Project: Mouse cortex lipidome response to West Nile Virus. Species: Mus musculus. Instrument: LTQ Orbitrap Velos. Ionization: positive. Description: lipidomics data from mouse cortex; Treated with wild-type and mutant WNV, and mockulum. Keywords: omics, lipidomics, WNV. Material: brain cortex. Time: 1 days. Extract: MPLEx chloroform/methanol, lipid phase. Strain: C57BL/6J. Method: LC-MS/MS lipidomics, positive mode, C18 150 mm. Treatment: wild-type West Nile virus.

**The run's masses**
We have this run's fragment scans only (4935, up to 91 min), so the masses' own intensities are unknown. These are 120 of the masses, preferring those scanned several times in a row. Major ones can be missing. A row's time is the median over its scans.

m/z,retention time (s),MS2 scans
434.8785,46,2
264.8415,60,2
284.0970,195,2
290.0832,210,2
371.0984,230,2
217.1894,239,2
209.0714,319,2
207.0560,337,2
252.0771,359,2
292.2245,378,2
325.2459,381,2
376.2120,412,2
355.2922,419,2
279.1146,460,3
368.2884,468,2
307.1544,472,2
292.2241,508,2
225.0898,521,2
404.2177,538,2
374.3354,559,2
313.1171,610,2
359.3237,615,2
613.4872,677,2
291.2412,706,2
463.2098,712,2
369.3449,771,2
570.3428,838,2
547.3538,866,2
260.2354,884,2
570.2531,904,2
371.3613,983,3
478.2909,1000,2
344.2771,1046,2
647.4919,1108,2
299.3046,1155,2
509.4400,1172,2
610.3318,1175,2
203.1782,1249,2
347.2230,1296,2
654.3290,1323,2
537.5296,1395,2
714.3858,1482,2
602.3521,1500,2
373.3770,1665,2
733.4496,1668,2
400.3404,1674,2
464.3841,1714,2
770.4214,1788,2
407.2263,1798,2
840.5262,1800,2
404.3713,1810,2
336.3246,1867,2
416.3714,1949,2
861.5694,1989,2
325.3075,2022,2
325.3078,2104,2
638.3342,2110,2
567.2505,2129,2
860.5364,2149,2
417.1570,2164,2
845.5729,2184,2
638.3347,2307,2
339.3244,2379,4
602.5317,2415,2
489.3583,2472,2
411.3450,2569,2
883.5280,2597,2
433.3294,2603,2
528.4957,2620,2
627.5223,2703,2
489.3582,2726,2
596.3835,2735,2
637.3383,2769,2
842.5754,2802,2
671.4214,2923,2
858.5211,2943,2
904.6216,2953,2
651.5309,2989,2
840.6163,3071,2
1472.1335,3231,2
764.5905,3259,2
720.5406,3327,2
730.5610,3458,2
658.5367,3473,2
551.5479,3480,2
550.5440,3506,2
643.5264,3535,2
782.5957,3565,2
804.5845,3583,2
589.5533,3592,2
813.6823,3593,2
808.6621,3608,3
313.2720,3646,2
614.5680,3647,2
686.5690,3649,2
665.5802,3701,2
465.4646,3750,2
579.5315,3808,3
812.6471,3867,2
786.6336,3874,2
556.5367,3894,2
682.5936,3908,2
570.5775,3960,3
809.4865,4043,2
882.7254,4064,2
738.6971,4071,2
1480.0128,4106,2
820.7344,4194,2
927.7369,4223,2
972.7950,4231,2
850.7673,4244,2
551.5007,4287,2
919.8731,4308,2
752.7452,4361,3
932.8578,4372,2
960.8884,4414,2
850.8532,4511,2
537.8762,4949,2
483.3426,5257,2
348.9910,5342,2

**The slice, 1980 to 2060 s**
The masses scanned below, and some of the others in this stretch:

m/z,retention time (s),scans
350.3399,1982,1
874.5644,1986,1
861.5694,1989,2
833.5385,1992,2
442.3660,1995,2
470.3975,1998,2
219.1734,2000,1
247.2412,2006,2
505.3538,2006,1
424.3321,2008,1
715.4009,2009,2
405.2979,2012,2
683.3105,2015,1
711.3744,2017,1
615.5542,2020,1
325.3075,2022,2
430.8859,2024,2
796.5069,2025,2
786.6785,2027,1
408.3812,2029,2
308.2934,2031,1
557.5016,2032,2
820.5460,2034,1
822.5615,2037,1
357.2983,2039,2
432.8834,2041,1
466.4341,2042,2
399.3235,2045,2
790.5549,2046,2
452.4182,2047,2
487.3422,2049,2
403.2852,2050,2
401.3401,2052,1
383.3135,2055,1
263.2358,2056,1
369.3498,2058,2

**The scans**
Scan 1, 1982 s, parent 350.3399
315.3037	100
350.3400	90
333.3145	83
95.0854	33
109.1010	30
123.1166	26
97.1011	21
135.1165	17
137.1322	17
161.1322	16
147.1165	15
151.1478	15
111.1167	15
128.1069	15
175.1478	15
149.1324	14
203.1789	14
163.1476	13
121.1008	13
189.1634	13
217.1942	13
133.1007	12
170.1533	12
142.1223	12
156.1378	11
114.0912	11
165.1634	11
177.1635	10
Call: A weak lead: FA 23:2 amide, C23H43NO, [M+H]+.
Peak assignments:
  m/z 350.3400 precursor
  m/z 333.3145 C23H41O+ (NH3 lost)
  m/z 315.3037 C23H39+ (H2O + NH3 lost)
  m/z 189.1634 C14H21+
  m/z 177.1635 C13H21+
  m/z 175.1478 C13H19+
  m/z 170.1533 C10H20NO+
  m/z 165.1634 C12H21+
  m/z 163.1476 C12H19+
  m/z 161.1322 C12H17+
  m/z 156.1378 C9H18NO+
  m/z 151.1478 C11H19+
  m/z 149.1324 C11H17+
  m/z 147.1165 C11H15+
  m/z 142.1223 C8H16NO+
  m/z 137.1322 C10H17+
  m/z 135.1165 C10H15+
  m/z 133.1007 C10H13+
  m/z 128.1069 C7H14NO+
  m/z 123.1166 C9H15+
  m/z 121.1008 C9H13+
  m/z 114.0912 C6H12NO+
  m/z 111.1167 C8H15+
  m/z 109.1010 C8H13+
  m/z 97.1011 C7H13+
  m/z 95.0854 C7H11+

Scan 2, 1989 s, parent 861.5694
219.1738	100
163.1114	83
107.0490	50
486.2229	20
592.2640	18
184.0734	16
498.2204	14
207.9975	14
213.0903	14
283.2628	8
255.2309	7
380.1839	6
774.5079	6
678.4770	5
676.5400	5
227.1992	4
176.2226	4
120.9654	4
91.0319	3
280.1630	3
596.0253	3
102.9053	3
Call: Fragments with one fitting formula: 163.1114 C11H15O+, 107.0490 C7H7O+. Formula: undetermined. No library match.

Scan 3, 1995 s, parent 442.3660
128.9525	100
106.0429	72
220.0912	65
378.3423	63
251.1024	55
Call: Ion formula probably C29H48NO2+. A better scan would help confirm this.

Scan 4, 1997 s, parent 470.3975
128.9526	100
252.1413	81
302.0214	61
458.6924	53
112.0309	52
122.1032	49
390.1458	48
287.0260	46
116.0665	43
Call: Ion formula probably C31H52NO2+. A better scan would help confirm this.

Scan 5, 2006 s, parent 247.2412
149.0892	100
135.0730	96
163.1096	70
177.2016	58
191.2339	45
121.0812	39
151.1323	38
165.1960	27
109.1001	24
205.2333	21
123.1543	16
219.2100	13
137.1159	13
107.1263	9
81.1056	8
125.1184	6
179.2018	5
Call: The ion is C18H31+. A better scan would help confirm this. Much of the strong signal is not assigned to this ion.

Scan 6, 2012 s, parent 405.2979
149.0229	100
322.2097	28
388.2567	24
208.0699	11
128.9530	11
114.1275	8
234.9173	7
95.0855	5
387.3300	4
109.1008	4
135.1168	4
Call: Ion formula probably C25H41O4+.
Peak assignments:
  m/z 149.0229 C8H5O3+
  m/z 109.1008 C8H13+
  m/z 95.0855 C7H11+

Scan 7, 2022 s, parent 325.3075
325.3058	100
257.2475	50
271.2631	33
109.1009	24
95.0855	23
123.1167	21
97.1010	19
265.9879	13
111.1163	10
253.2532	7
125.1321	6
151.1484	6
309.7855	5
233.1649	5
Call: Candidate ion formulas, none certain: C21H41O2+ 0.70. Top candidate: [M+H]+ of C21H40O2. Assuming C21H41O2+: fragments: 271.2631 C17H35O2+, 257.2475 C16H33O2+, 253.2532 C17H33O+, 151.1484 C11H19+, 125.1321 C9H17+, 123.1167 C9H15+, 111.1163 C8H15+, 109.1009 C8H13+, 97.1010 C7H13+, 95.0855 C7H11+. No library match.

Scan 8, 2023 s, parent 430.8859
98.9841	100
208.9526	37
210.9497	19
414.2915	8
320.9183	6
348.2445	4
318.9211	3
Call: Reads as inorganic or metal-containing ion.

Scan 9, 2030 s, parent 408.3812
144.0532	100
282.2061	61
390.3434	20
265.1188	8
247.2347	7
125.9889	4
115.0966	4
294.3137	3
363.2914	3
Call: The ion is C26H50NO2+. A better scan would help confirm this. Much of the strong signal is not assigned to this ion.

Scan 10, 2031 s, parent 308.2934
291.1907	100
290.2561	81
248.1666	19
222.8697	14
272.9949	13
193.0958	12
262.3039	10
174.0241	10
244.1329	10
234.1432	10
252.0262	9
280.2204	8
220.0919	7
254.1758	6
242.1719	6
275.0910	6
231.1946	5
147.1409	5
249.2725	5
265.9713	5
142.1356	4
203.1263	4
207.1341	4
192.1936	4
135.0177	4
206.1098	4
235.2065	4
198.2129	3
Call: Ion formula probably C20H38NO+.

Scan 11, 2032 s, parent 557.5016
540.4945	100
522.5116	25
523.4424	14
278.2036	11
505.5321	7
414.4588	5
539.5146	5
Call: The ion is C36H65N2O2+. A better scan would help confirm this. Much of the strong signal is not assigned to this ion.

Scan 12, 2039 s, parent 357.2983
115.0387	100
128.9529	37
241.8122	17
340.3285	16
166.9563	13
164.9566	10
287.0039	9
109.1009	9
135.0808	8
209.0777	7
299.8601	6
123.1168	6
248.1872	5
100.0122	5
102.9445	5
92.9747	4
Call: Ion C21H41O4+, likely [M+H]+ of C21H40O4; structure open.
Peak assignments:
  m/z 135.0808 C9H11O+
  m/z 123.1168 C9H15+
  m/z 115.0387 C5H7O3+
  m/z 109.1009 C8H13+
Possible structures for C21H40O4 [M+H]+ (probability):
  5-hexadecoxy-5-oxopentanoic acid, CCCCCCCCCCCCCCCCOC(=O)CCCC(=O)O 0.06
  bis(2-ethylhexyl) pentanedioate, CCCCC(CC)COC(=O)CCCC(=O)OCC(CC)CCCC 0.04
  none of these 0.90

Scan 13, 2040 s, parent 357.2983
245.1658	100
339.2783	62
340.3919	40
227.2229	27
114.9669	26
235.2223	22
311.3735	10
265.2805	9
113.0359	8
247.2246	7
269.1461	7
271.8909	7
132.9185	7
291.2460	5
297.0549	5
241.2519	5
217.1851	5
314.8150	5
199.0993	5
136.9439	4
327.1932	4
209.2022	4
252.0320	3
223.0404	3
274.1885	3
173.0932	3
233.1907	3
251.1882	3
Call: Ion formula probably C21H41O4+. A better scan would help confirm this. Much of the strong signal is not assigned to this ion.

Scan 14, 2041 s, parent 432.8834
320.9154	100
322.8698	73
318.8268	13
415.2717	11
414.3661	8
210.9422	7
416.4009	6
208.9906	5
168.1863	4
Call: Reads as inorganic or metal-containing ion. A better scan would help confirm this.

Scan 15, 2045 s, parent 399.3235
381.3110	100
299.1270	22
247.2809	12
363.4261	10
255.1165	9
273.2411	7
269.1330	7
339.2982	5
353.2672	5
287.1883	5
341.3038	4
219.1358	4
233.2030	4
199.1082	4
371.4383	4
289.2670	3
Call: Ion formula probably C27H43O2+. A better scan would help confirm this.

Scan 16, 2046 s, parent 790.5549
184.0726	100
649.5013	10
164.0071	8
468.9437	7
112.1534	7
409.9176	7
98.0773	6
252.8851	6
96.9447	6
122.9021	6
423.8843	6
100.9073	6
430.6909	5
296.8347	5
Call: Likely the lipid PC 34:2;O2 (C42H80NO10P, [M+H]+).
Peak assignments:
  m/z 649.5013 C39H69O7+
  m/z 184.0726 C5H15NO4P+

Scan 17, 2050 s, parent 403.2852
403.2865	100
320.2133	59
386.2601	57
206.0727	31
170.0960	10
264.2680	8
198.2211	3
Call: Losses from the precursor: NH3 to 386.2601. Candidate ion formulas, none certain: C25H40ClN2+ 0.51. Top candidate: [M+H]+ of C25H39ClN2. Assuming C25H40ClN2+: assigned product ions: 386.2601 C25H37ClN+, 320.2133 C20H31ClN+, 264.2680 C18H34N+, 206.0727 C12H13ClN+, 198.2211 C13H28N+, 170.0960 C12H12N+. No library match.

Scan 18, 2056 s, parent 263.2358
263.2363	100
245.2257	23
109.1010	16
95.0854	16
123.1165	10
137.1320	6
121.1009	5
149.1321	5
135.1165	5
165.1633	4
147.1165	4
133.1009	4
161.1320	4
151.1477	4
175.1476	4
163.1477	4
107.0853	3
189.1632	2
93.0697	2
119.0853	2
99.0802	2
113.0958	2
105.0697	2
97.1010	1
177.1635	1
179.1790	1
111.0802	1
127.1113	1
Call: The ion is C18H31O+.
Peak assignments:
  m/z 263.2363 precursor
  m/z 245.2257 C18H29+ (H2O lost)
  m/z 189.1632 C14H21+ (C4H10O lost)
  m/z 179.1790 C13H23+ (C5H8O lost)
  m/z 177.1635 C13H21+ (C5H10O lost)
  m/z 175.1476 C13H19+ (C5H12O lost)
  m/z 165.1633 C12H21+ (C6H10O lost)
  m/z 163.1477 C12H19+
  m/z 161.1320 C12H17+
  m/z 151.1477 C11H19+
  m/z 149.1321 C11H17+
  m/z 147.1165 C11H15+
  m/z 137.1320 C10H17+
  m/z 135.1165 C10H15+
  m/z 133.1009 C10H13+
  m/z 127.1113 C8H15O+
  m/z 123.1165 C9H15+
  m/z 121.1009 C9H13+
  m/z 119.0853 C9H11+
  m/z 113.0958 C7H13O+
  m/z 111.0802 C7H11O+
  m/z 109.1010 C8H13+
  m/z 107.0853 C8H11+
  m/z 105.0697 C8H9+
  m/z 99.0802 C6H11O+
  m/z 97.1010 C7H13+
  m/z 95.0854 C7H11+
  m/z 93.0697 C7H9+

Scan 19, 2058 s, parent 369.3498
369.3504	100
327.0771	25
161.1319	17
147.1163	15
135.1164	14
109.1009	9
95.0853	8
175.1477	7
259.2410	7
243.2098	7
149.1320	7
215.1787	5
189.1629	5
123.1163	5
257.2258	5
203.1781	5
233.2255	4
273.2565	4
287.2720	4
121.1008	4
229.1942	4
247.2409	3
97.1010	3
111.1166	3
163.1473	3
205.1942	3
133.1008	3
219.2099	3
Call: The ion is C27H45+.
Peak assignments:
  m/z 369.3504 precursor
  m/z 287.2720 C21H35+ (C6H10 lost)
  m/z 273.2565 C20H33+ (C7H12 lost)
  m/z 259.2410 C19H31+
  m/z 257.2258 C19H29+
  m/z 247.2409 C18H31+
  m/z 243.2098 C18H27+
  m/z 233.2255 C17H29+
  m/z 229.1942 C17H25+
  m/z 219.2099 C16H27+
  m/z 215.1787 C16H23+
  m/z 205.1942 C15H25+
  m/z 203.1781 C15H23+
  m/z 189.1629 C14H21+
  m/z 175.1477 C13H19+
  m/z 163.1473 C12H19+
  m/z 161.1319 C12H17+
  m/z 149.1320 C11H17+
  m/z 147.1163 C11H15+
  m/z 135.1164 C10H15+
  m/z 133.1008 C10H13+
  m/z 123.1163 C9H15+
  m/z 121.1008 C9H13+
  m/z 111.1166 C8H15+
  m/z 109.1009 C8H13+
  m/z 97.1010 C7H13+
  m/z 95.0853 C7H11+

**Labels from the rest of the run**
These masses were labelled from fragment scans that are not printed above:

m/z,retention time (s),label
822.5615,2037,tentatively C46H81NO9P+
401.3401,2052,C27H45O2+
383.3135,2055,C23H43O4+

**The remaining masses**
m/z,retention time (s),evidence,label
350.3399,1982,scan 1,"tentatively FA 23:2 amide, C23H43NO [M+H]+, usually a lab contaminant"
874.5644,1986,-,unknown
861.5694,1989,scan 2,unknown
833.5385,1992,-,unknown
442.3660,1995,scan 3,tentatively C29H48NO2+
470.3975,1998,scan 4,tentatively C31H52NO2+
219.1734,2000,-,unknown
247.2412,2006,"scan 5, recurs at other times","probably C18H31+ (the spectrum may be mixed) (perhaps background, or a peak's tail)"
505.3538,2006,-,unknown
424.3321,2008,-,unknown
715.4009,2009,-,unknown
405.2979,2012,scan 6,tentatively C25H41O4+
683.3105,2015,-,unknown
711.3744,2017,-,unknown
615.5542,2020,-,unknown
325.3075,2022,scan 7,unknown
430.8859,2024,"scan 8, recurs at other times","probably an inorganic or metal-containing ion (perhaps background, or a peak's tail)"
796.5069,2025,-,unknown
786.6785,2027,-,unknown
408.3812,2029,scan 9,probably C26H50NO2+ (the spectrum may be mixed)
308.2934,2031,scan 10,tentatively C20H38NO+
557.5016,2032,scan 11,probably C36H65N2O2+ (the spectrum may be mixed)
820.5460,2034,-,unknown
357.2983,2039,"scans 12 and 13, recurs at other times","probably C21H40O4 [M+H]+ (perhaps background, or a peak's tail)"
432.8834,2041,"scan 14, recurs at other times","probably an inorganic or metal-containing ion (perhaps background, or a peak's tail)"
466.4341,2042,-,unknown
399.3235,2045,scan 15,tentatively C27H43O2+
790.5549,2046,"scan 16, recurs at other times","likely PC 34:2;O2, C42H80NO10P [M+H]+ (perhaps background, or a peak's tail)"
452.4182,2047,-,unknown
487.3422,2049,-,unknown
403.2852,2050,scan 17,unknown
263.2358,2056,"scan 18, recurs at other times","C18H31O+ (perhaps background, or a peak's tail)"
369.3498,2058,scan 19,C27H45+